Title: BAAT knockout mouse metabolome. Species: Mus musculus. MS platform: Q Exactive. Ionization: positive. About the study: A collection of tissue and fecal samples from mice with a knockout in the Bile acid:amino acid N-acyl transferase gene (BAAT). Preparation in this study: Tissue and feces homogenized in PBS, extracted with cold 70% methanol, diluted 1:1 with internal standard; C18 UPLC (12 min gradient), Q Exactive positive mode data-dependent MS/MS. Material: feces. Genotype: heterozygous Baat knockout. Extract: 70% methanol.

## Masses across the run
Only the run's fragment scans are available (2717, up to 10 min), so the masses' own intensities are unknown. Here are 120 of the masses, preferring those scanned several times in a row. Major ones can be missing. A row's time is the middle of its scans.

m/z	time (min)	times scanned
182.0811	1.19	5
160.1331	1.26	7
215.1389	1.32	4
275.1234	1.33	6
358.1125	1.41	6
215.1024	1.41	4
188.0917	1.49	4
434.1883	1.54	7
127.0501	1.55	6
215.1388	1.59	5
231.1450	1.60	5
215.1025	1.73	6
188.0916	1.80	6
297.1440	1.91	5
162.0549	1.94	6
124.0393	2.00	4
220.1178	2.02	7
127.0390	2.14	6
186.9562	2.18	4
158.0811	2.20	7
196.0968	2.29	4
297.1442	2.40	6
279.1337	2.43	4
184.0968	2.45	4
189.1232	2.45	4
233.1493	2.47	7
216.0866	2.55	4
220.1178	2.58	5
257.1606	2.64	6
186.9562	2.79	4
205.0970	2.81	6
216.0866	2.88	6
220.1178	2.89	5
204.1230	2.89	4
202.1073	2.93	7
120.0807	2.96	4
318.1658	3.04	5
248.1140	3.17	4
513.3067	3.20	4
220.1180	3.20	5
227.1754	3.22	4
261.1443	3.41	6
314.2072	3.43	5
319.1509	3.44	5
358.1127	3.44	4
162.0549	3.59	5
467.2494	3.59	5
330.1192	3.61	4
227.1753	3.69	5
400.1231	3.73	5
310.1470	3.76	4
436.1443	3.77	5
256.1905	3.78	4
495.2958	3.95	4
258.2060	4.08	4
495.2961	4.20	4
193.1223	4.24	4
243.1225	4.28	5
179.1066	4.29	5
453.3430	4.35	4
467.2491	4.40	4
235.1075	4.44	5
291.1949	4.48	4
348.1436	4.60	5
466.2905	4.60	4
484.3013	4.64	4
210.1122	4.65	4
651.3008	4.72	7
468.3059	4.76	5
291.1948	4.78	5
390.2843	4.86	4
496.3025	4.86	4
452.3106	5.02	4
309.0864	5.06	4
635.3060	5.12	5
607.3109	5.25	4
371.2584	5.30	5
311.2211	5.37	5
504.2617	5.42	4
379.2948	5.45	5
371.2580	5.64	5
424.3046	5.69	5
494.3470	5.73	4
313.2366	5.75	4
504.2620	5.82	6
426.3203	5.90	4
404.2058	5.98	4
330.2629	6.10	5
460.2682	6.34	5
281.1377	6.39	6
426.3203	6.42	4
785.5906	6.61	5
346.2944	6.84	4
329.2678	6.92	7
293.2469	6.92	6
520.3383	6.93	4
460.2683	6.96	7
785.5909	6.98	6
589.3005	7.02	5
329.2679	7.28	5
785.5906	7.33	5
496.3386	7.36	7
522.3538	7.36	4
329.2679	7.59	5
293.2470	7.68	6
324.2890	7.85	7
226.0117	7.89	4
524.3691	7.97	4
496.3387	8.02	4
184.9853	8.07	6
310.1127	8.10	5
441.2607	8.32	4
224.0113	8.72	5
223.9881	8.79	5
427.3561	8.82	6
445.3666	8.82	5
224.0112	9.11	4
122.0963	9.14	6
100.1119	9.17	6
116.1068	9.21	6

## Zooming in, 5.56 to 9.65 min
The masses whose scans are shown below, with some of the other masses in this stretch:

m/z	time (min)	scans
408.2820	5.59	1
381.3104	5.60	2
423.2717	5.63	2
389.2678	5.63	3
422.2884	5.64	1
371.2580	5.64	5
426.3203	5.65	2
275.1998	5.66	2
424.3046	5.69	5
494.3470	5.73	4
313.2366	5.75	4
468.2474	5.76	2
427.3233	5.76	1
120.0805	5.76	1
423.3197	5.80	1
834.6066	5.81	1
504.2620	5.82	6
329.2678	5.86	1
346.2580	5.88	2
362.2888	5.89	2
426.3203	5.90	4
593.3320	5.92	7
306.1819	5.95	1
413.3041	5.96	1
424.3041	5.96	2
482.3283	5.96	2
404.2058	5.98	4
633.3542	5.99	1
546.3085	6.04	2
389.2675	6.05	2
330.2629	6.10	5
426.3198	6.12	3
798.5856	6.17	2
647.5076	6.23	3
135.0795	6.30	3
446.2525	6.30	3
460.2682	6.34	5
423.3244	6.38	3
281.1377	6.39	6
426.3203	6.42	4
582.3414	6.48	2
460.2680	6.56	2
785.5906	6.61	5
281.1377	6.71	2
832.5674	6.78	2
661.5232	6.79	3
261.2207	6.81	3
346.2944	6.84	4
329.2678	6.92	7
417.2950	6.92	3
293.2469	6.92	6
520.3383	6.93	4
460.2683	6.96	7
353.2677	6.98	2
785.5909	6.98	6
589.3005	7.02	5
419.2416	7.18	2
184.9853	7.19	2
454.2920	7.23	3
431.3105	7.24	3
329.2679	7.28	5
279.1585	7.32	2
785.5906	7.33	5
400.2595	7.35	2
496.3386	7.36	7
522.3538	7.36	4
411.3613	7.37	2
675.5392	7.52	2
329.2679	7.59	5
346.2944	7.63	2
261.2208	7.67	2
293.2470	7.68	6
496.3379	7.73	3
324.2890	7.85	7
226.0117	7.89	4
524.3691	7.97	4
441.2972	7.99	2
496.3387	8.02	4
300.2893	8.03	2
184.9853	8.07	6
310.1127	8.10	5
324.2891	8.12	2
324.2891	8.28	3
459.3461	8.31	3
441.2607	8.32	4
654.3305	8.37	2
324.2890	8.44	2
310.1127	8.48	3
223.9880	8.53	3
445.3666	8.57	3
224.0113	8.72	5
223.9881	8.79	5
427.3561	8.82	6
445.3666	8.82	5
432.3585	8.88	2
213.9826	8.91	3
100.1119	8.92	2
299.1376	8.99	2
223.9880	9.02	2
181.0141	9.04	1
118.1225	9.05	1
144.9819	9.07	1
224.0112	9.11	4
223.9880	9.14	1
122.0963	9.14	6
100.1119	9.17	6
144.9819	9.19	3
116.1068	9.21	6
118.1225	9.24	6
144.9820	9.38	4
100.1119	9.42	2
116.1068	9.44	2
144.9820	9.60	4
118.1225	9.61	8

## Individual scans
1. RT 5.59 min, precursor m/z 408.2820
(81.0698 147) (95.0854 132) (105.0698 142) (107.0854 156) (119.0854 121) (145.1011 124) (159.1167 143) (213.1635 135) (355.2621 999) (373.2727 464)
The ion is C24H39O5+. What was isolated is the M+1 isotope of that ion.

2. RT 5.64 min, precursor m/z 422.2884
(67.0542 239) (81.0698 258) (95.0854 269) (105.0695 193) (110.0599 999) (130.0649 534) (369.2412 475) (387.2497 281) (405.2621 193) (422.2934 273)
Tentative composition C24H40NO5+. Class: Steroids and steroid derivatives. A better scan would help confirm this.
Peaks: 422.2934 = precursor; 405.2621 = C24H37O5+; 369.2412 = C24H33O3+; 105.0695 = C8H9+; 95.0854 = C7H11+; 81.0698 = C6H9+; 67.0542 = C5H7+

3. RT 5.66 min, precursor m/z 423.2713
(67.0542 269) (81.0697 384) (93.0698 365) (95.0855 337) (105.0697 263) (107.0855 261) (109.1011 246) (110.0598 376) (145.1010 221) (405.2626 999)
Likely formula C24H38O6 ([M+H]+, ion C24H39O6+).
Peaks: 405.2626 = C24H37O5+; 145.1010 = C11H13+; 109.1011 = C8H13+; 107.0855 = C8H11+; 105.0697 = C8H9+; 95.0855 = C7H11+; 93.0698 = C7H9+; 81.0697 = C6H9+; 67.0542 = C5H7+

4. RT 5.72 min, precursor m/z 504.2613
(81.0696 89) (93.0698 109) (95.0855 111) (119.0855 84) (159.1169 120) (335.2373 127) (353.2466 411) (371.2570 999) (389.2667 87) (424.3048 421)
The ion is C24H42NO8S+.

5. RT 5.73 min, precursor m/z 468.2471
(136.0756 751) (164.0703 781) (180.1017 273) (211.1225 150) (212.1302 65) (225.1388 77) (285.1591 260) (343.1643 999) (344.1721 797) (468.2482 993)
Tentative composition C26H34N3O5+. May be an in-source fragment.
Peaks: 468.2482 = precursor; 344.1721 = C19H24N2O4+•; 343.1643 = C19H23N2O4+; 285.1591 = C17H21N2O2+; 225.1388 = C15H17N2+; 211.1225 = C14H15N2+; 180.1017 = C10H14NO2+; 164.0703 = C9H10NO2+; 136.0756 = C8H10NO+

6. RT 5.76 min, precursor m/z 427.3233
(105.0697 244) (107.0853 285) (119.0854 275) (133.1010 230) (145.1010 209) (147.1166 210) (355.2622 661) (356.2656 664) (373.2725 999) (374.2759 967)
Tentatively cholic acid, CC(CCC(=O)O)C1CCC2C3C(O)CC4CC(O)CCC4(C)C3CC(O)C12C (C24H40O5, [M+NH4]+). Class: Steroids and steroid derivatives. What was isolated is the M+1 isotope of that ion.

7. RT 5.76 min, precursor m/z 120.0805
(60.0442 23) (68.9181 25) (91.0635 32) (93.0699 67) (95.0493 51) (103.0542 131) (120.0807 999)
The ion is C8H10N+. A better scan would help confirm this.
Peaks: 120.0807 = precursor; 103.0542 = C8H7+; 93.0699 = C7H9+

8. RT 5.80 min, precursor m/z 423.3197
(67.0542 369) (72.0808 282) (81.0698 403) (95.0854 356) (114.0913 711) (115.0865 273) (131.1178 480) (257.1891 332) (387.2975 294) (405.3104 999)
Likely formula C24H42N2O4 ([M+H]+, ion C24H43N2O4+). A better scan would help confirm this.
Peaks: 405.3104 = C24H41N2O3+; 131.1178 = C6H15N2O+; 115.0865 = C5H11N2O+; 114.0913 = C6H12NO+; 95.0854 = C7H11+; 81.0698 = C6H9+; 72.0808 = C4H10N+; 67.0542 = C5H7+

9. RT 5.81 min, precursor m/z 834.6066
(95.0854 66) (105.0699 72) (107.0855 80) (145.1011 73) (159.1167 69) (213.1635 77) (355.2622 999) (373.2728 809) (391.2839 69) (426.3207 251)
Tentatively cholic acid, CC(CCC(=O)O)C1CCC2C3C(O)CC4CC(O)CCC4(C)C3CC(O)C12C (C24H40O5, [2M+NH4]+). Class: Steroids and steroid derivatives. This ion alone may not settle the call.
Peaks: 426.3207 = C24H44NO5+; 391.2839 = C24H39O4+; 373.2728 = C24H37O3+; 355.2622 = C24H35O2+; 213.1635 = C16H21+; 159.1167 = C12H15+; 145.1011 = C11H13+; 107.0855 = C8H11+; 105.0699 = C8H9+; 95.0854 = C7H11+

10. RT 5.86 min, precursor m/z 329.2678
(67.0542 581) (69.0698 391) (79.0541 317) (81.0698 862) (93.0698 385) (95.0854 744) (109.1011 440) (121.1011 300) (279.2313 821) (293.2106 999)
Likely formula C19H36O4 ([M+H]+, ion C19H37O4+).
Peaks: 279.2313 = C18H31O2+; 121.1011 = C9H13+; 109.1011 = C8H13+; 95.0854 = C7H11+; 93.0698 = C7H9+; 81.0698 = C6H9+; 79.0541 = C6H7+; 69.0698 = C5H9+; 67.0542 = C5H7+

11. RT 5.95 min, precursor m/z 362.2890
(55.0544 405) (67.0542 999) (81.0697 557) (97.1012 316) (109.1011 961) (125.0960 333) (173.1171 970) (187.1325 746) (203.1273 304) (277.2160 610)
Likely formula C19H36O5 ([M+NH4]+, ion C19H40NO5+). Class: Fatty Acyls.
Peaks: 277.2160 = C18H29O2+; 203.1273 = C10H19O4+; 187.1325 = C10H19O3+; 173.1171 = C9H17O3+; 125.0960 = C8H13O+; 109.1011 = C8H13+; 97.1012 = C7H13+; 81.0697 = C6H9+; 67.0542 = C5H7+; 55.0544 = C4H7+

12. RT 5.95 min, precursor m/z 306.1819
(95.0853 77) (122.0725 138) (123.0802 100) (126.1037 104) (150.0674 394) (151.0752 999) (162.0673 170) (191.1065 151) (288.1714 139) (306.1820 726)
Losses from the precursor: H2O to 288.1714. Ranked ion formulas (unconfirmed): C16H24N3O3+, score 0.63. Top candidate: [M+H]+ of C16H23N3O3. If C16H24N3O3+: peaks explained: 288.1714 C16H22N3O2+, 191.1065 C12H15O2+, 151.0752 C9H11O2+, 123.0802 C8H11O+, 95.0853 C7H11+.

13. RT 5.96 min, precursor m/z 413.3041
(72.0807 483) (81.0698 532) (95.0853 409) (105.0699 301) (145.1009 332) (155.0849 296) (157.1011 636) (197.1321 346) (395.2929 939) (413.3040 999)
Likely formula C27H44O5 ([M+H-2H2O]+, ion C27H41O3+). Class: Steroids and steroid derivatives.
Peaks: 413.3040 = precursor; 395.2929 = C27H39O2+; 197.1321 = C15H17+; 157.1011 = C12H13+; 155.0849 = C12H11+; 145.1009 = C11H13+; 105.0699 = C8H9+; 95.0853 = C7H11+; 81.0698 = C6H9+

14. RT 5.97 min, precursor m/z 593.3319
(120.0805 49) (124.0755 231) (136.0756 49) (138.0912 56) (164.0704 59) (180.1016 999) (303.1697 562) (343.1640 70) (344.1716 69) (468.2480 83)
[M+H]+ of C33H44N4O6, probably Urobilinogen, CCC1=C(C)C(Cc2[nH]c(Cc3[nH]c(CC4NC(=O)C(C)=C4CC)c(C)c3CCC(=O)O)c(CCC(=O)O)c2C)NC1=O. Class: Tetrapyrroles and derivatives.
Peaks: 468.2480 = C26H34N3O5+; 343.1640 = C19H23N2O4+; 303.1697 = C17H23N2O3+; 180.1016 = C10H14NO2+; 164.0704 = C9H10NO2+; 138.0912 = C8H12NO+; 136.0756 = C8H10NO+; 124.0755 = C7H10NO+; 120.0805 = C8H10N+
Possible structures for C33H44N4O6 [M+H]+ (probability): 71% Urobilinogen, CCC1=C(C)C(Cc2[nH]c(Cc3[nH]c(CC4NC(=O)C(C)=C4CC)c(C)c3CCC(=O)O)c(CCC(=O)O)c2C)NC1=O; 6% CCC1=C(C)C(Cc2[nH]c(Cc3[nH]c(CC4NC(=O)C(CC)=C4C)c(C)c3CCC(=O)O)c(CCC(=O)O)c2C)NC1=O; 23% other

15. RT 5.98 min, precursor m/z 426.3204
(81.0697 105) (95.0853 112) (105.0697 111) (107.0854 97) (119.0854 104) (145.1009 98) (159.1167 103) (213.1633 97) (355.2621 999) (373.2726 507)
Comes out with scan 9, and together they fit one molecule, C24H40O5, as [2M+NH4]+ there and [M+NH4]+ here. Level 2: cholic acid | C24H40O5 | [M+NH4]+ | CC(CCC(=O)O)C1CCC2C3C(O)CC4CC(O)CCC4(C)C3CC(O)C12C Stereochemistry is not determined. Class: Lipids and lipid-like molecules / Steroids and steroid derivatives.
Peaks: 373.2726 = C24H37O3+; 355.2621 = C24H35O2+; 213.1633 = C16H21+; 159.1167 = C12H15+; 145.1009 = C11H13+; 119.0854 = C9H11+; 107.0854 = C8H11+; 105.0697 = C8H9+; 95.0853 = C7H11+; 81.0697 = C6H9+

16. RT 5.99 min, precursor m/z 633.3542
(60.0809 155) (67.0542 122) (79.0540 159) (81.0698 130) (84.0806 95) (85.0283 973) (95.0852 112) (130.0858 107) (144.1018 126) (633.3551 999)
Fragments with one fitting formula: 144.1018 C7H14NO2+, 95.0852 C7H11+, 85.0283 C4H5O2+, 84.0806 C5H10N+, 81.0698 C6H9+, 79.0540 C6H7+, 67.0542 C5H7+, 60.0809 C3H10N+.

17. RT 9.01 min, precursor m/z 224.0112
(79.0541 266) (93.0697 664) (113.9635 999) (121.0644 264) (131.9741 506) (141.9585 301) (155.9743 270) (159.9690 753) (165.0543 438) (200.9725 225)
Likely inorganic or metal-containing ion. A better scan would help confirm this.

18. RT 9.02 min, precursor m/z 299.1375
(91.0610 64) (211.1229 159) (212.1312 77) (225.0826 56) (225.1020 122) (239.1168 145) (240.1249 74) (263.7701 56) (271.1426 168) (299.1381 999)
Tentative composition C17H19N2O3+.
Peaks: 299.1381 = precursor; 271.1426 = C16H19N2O2+; 240.1249 = C15H16N2O+•; 239.1168 = C15H15N2O+; 225.1020 = C14H13N2O+; 212.1312 = C14H16N2+•; 211.1229 = C14H15N2+

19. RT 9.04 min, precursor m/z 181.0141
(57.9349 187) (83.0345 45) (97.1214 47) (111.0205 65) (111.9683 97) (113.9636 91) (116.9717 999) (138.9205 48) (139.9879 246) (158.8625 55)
Likely inorganic or metal-containing ion.

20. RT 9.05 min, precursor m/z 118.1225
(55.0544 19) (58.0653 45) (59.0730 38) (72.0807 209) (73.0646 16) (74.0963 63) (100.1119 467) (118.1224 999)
[M+H]+ of C6H15NO, probably N,N-Diethylethanolamine, CCN(CC)CCO. Class: Organonitrogen compounds.
Peaks: 118.1224 = precursor; 100.1119 = C6H14N+; 74.0963 = C4H12N+; 72.0807 = C4H10N+; 58.0653 = C3H8N+
Possible structures for C6H15NO [M+H]+ (probability): 89% N,N-Diethylethanolamine, CCN(CC)CCO; 11% other

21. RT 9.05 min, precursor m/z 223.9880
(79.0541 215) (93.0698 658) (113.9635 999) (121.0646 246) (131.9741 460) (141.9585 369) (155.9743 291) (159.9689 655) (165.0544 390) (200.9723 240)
Likely inorganic or metal-containing ion.

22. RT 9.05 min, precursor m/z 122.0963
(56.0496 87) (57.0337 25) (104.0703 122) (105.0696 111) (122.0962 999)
The ion is C8H12N+. Class: Benzene and substituted derivatives.
Peaks: 122.0962 = precursor; 105.0696 = C8H9+; 56.0496 = C3H6N+

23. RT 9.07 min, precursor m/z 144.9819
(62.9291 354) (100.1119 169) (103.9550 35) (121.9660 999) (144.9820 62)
Likely inorganic or metal-containing ion.

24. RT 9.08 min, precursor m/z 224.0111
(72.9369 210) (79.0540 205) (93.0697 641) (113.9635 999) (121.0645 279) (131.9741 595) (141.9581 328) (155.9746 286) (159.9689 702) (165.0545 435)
Likely inorganic or metal-containing ion. A better scan would help confirm this.

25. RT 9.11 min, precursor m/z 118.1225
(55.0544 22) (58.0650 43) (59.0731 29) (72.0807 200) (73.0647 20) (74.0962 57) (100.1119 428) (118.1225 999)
[M+H]+ of C6H15NO, probably N,N-Diethylethanolamine, CCN(CC)CCO. Class: Organonitrogen compounds.
Peaks: 118.1225 = precursor; 100.1119 = C6H14N+; 74.0962 = C4H12N+; 73.0647 = C4H9O+; 72.0807 = C4H10N+; 58.0650 = C3H8N+; 55.0544 = C4H7+
Possible structures for C6H15NO [M+H]+ (probability): 88% N,N-Diethylethanolamine, CCN(CC)CCO; 12% other

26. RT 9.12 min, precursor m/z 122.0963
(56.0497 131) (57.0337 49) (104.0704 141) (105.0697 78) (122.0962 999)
The ion is C8H12N+. Class: Benzene and substituted derivatives.
Peaks: 122.0962 = precursor; 105.0697 = C8H9+; 56.0497 = C3H6N+

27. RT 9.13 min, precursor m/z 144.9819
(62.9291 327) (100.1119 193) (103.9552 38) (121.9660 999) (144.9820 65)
Likely inorganic or metal-containing ion.

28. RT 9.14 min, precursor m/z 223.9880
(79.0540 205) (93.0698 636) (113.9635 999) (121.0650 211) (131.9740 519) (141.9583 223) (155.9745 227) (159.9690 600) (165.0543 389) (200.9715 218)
Likely inorganic or metal-containing ion.

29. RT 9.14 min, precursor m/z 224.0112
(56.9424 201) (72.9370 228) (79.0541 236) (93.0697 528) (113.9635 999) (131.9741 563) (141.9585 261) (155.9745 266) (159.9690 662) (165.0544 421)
Likely inorganic or metal-containing ion. A better scan would help confirm this.

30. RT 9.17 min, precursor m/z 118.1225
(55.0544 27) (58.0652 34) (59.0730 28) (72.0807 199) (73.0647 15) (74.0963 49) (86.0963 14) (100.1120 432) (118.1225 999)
[M+H]+ of C6H15NO, probably N,N-Diethylethanolamine, CCN(CC)CCO. Class: Organonitrogen compounds.
Peaks: 118.1225 = precursor; 100.1120 = C6H14N+; 74.0963 = C4H12N+; 72.0807 = C4H10N+; 58.0652 = C3H8N+; 55.0544 = C4H7+
Possible structures for C6H15NO [M+H]+ (probability): 89% N,N-Diethylethanolamine, CCN(CC)CCO; 11% other

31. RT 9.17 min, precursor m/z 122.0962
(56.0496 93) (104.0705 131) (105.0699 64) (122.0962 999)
Likely formula C8H11N ([M+H]+, ion C8H12N+).
Peaks: 122.0962 = precursor; 105.0699 = C8H9+; 56.0496 = C3H6N+
Possible structures for C8H11N [M+H]+ (probability): 22% tricyclo[3.2.1.02,4]oct-6-en-3-amine, NC1C2C3C=CC(C3)C12; 6% octa-2,3,6,7-tetraen-1-amine, C=C=CCC=C=CCN; 6% 4-methylcyclohepta-2,4,6-trien-1-amine, CC1=CC=CC(N)C=C1; 6% Phenethylamine, NCCc1ccccc1; 4% Phenylethylamine, CC(N)c1ccccc1; 56% other

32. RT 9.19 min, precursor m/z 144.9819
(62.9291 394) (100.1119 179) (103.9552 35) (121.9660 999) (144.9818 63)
Likely inorganic or metal-containing ion.

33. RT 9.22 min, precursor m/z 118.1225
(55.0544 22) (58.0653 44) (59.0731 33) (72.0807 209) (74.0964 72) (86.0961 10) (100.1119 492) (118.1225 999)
[M+H]+ of C6H15NO, probably N,N-Diethylethanolamine, CCN(CC)CCO. Class: Organonitrogen compounds.
Peaks: 118.1225 = precursor; 100.1119 = C6H14N+; 74.0964 = C4H12N+; 72.0807 = C4H10N+; 58.0653 = C3H8N+; 55.0544 = C4H7+
Possible structures for C6H15NO [M+H]+ (probability): 89% N,N-Diethylethanolamine, CCN(CC)CCO; 11% other

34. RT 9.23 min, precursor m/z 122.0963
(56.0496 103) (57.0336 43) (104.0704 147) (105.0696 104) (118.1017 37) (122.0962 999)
The ion is C8H12N+.

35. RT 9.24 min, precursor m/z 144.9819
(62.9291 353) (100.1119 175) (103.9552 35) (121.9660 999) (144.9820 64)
Likely inorganic or metal-containing ion.

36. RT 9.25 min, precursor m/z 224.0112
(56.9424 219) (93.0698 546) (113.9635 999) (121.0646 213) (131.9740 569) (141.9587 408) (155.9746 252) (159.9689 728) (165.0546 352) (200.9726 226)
Likely inorganic or metal-containing ion.

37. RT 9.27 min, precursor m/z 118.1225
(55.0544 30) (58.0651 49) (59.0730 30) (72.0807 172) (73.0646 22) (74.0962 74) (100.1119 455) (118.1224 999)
[M+H]+ of C6H15NO, probably N,N-Diethylethanolamine, CCN(CC)CCO. Class: Organonitrogen compounds.
Peaks: 118.1224 = precursor; 100.1119 = C6H14N+; 74.0962 = C4H12N+; 73.0646 = C4H9O+; 72.0807 = C4H10N+; 58.0651 = C3H8N+; 55.0544 = C4H7+
Possible structures for C6H15NO [M+H]+ (probability): 89% N,N-Diethylethanolamine, CCN(CC)CCO; 11% other

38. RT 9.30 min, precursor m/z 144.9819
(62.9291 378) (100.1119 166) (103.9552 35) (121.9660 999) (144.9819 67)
Likely inorganic or metal-containing ion.

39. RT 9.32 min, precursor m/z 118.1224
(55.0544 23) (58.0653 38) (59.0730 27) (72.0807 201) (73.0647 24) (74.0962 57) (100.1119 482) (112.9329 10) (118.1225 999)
[M+H]+ of C6H15NO, probably N,N-Diethylethanolamine, CCN(CC)CCO. Class: Organonitrogen compounds.
Peaks: 118.1225 = precursor; 100.1119 = C6H14N+; 74.0962 = C4H12N+; 73.0647 = C4H9O+; 72.0807 = C4H10N+; 58.0653 = C3H8N+; 55.0544 = C4H7+
Possible structures for C6H15NO [M+H]+ (probability): 89% N,N-Diethylethanolamine, CCN(CC)CCO; 11% other

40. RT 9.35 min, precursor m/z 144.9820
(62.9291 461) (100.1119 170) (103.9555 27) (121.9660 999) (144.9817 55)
Likely inorganic or metal-containing ion.

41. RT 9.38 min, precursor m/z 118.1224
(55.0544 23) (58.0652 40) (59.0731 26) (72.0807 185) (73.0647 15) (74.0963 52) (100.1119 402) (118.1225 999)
[M+H]+ of C6H15NO, probably N,N-Diethylethanolamine, CCN(CC)CCO. Class: Organonitrogen compounds.
Peaks: 118.1225 = precursor; 100.1119 = C6H14N+; 74.0963 = C4H12N+; 72.0807 = C4H10N+; 58.0652 = C3H8N+; 55.0544 = C4H7+
Possible structures for C6H15NO [M+H]+ (probability): 89% N,N-Diethylethanolamine, CCN(CC)CCO; 11% other

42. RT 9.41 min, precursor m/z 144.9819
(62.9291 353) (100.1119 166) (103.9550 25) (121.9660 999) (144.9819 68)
Likely inorganic or metal-containing ion.

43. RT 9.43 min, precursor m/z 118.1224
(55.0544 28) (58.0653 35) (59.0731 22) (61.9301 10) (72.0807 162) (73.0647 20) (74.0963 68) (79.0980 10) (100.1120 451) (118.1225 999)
[M+H]+ of C6H15NO, probably N,N-Diethylethanolamine, CCN(CC)CCO. Class: Organonitrogen compounds.
Peaks: 118.1225 = precursor; 100.1120 = C6H14N+; 74.0963 = C4H12N+; 73.0647 = C4H9O+; 72.0807 = C4H10N+; 58.0653 = C3H8N+; 55.0544 = C4H7+
Possible structures for C6H15NO [M+H]+ (probability): 88% N,N-Diethylethanolamine, CCN(CC)CCO; 12% other

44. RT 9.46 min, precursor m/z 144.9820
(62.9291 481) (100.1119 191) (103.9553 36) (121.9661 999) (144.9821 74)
Likely inorganic or metal-containing ion.

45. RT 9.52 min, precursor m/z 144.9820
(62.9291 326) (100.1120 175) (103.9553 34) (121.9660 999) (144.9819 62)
Likely inorganic or metal-containing ion.

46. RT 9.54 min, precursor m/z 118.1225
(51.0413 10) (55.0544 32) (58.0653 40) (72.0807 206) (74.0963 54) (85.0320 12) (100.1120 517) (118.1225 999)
[M+H]+ of C6H15NO, probably N,N-Diethylethanolamine, CCN(CC)CCO. Class: Organonitrogen compounds.
Peaks: 118.1225 = precursor; 100.1120 = C6H14N+; 74.0963 = C4H12N+; 72.0807 = C4H10N+; 58.0653 = C3H8N+; 55.0544 = C4H7+
Possible structures for C6H15NO [M+H]+ (probability): 89% N,N-Diethylethanolamine, CCN(CC)CCO; 11% other

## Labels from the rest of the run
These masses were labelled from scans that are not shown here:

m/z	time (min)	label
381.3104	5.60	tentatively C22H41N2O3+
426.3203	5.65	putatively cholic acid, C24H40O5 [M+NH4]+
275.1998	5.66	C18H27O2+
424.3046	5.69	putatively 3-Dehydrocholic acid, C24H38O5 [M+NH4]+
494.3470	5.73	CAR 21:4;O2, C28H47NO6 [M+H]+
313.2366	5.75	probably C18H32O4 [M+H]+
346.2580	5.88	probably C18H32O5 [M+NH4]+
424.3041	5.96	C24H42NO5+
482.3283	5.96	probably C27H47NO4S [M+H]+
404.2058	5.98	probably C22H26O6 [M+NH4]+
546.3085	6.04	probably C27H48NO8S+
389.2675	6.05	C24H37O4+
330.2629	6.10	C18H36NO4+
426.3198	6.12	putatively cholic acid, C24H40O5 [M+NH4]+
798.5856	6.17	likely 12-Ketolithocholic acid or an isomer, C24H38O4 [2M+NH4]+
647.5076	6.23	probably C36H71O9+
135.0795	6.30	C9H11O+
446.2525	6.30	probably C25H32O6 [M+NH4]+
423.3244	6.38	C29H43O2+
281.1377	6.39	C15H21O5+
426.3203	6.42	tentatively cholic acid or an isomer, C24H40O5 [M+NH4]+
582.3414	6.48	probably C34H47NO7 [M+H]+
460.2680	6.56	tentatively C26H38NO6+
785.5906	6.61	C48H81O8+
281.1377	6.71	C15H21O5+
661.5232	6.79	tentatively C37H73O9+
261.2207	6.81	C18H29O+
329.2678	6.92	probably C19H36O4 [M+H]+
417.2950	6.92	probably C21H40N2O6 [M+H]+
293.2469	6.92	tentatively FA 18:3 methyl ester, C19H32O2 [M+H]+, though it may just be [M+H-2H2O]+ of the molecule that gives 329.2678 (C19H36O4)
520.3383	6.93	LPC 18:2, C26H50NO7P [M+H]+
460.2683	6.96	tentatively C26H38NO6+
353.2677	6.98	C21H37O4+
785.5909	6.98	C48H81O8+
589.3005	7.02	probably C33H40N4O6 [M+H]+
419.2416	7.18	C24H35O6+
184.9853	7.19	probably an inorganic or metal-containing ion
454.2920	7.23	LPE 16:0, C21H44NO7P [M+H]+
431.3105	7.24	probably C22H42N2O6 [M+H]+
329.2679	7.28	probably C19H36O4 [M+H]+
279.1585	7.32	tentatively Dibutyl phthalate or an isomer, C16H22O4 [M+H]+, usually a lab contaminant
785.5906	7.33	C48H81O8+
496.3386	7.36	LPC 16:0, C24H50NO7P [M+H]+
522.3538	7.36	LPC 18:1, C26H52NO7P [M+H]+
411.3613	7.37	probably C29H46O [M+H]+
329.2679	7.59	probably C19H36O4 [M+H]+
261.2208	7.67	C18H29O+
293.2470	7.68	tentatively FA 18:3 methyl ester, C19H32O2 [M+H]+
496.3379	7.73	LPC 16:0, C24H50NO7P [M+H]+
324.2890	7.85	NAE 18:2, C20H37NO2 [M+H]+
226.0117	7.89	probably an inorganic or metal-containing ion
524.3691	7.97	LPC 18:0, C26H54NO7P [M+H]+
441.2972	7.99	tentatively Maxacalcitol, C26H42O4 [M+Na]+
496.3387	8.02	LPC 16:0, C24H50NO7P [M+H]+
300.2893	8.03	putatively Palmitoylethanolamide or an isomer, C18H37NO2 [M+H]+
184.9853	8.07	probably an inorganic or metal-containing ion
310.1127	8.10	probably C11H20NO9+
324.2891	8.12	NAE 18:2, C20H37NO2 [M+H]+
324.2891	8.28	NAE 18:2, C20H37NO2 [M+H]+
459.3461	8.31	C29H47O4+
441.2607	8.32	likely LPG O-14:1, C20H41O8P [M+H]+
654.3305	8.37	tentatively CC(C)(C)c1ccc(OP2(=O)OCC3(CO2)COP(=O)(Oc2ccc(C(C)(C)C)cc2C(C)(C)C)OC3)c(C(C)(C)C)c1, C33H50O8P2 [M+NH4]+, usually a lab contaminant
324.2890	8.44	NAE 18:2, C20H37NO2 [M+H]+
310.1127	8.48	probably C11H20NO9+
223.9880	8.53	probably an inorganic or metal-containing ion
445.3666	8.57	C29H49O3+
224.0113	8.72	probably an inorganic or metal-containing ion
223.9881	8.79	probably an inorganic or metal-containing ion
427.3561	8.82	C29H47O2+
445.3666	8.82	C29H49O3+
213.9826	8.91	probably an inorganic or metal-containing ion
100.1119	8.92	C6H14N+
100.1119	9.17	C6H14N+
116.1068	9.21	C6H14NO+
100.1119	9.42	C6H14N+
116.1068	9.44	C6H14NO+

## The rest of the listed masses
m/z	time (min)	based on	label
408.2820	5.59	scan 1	perhaps an isotope peak of C24H39O5+
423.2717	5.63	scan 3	probably C24H38O6 [M+H]+
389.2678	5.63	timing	probably [M+H-H2O]+ of the molecule that gives 424.3046 (putatively 3-Dehydrocholic acid)
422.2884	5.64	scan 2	tentatively C24H40NO5+
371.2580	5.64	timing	probably [M+H-2H2O]+ of the molecule that gives 424.3046 (putatively 3-Dehydrocholic acid)
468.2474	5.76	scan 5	tentatively C26H34N3O5+
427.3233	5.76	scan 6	perhaps an isotope peak of C24H44NO5+
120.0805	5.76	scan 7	probably C8H10N+
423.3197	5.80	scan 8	probably C24H42N2O4 [M+H]+
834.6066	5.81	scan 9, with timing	probably [2M+NH4]+ of the molecule that gives 426.3203 (putatively cholic acid)
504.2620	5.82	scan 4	probably C24H42NO8S+
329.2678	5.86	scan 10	probably C19H36O4 [M+H]+
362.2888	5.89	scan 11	probably C19H36O5 [M+NH4]+
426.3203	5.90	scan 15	putatively cholic acid, C24H40O5 [M+NH4]+
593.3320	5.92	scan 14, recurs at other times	likely Urobilinogen, C33H44N4O6 [M+H]+ (perhaps background, or a peak's tail)
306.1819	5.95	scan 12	unknown
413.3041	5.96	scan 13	probably C27H44O5 [M+H-2H2O]+
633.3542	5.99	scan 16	unknown
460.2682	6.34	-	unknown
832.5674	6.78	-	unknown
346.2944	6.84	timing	probably [M+NH4]+ of the molecule that gives 329.2678 (C19H36O4)
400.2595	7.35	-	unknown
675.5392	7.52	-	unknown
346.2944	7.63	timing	probably [M+NH4]+ of the molecule that gives 329.2679 (C19H36O4)
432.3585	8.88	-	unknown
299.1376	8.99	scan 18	tentatively C17H19N2O3+
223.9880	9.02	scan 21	probably an inorganic or metal-containing ion
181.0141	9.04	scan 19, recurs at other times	probably an inorganic or metal-containing ion (perhaps background, or a peak's tail)
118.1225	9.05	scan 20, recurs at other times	likely N,N-Diethylethanolamine, C6H15NO [M+H]+, usually a lab contaminant (perhaps background, or a peak's tail)
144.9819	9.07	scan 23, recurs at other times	probably an inorganic or metal-containing ion (perhaps background, or a peak's tail)
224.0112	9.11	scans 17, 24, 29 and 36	probably an inorganic or metal-containing ion
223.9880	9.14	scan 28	probably an inorganic or metal-containing ion
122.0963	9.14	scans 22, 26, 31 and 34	probably C8H11N [M+H]+
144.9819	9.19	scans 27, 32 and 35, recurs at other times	probably an inorganic or metal-containing ion (perhaps background, or a peak's tail)
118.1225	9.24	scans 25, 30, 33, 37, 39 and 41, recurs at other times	likely N,N-Diethylethanolamine, C6H15NO [M+H]+, usually a lab contaminant (perhaps background, or a peak's tail)
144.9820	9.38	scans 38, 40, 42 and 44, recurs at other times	probably an inorganic or metal-containing ion (perhaps background, or a peak's tail)
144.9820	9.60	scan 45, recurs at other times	probably an inorganic or metal-containing ion (perhaps background, or a peak's tail)
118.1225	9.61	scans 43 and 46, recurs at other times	likely N,N-Diethylethanolamine, C6H15NO [M+H]+, usually a lab contaminant (perhaps background, or a peak's tail)

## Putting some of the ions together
- At 5.69 min, 3 masses probably come from one molecule, putatively 3-Dehydrocholic acid (C24H38O5): 424.3046 [M+NH4]+, 389.2678 [M+H-H2O]+ and 371.2580 [M+H-2H2O]+.
- At 5.90 min, 2 masses probably come from one molecule, putatively cholic acid (C24H40O5): 426.3203 [M+NH4]+ and 834.6066 [2M+NH4]+.
- At 6.92 min, 2 masses probably come from one molecule, C19H36O4: 329.2678 [M+H]+ and 346.2944 [M+NH4]+.
- At 7.59 min, 2 masses probably come from one molecule, C19H36O4: 329.2679 [M+H]+ and 346.2944 [M+NH4]+.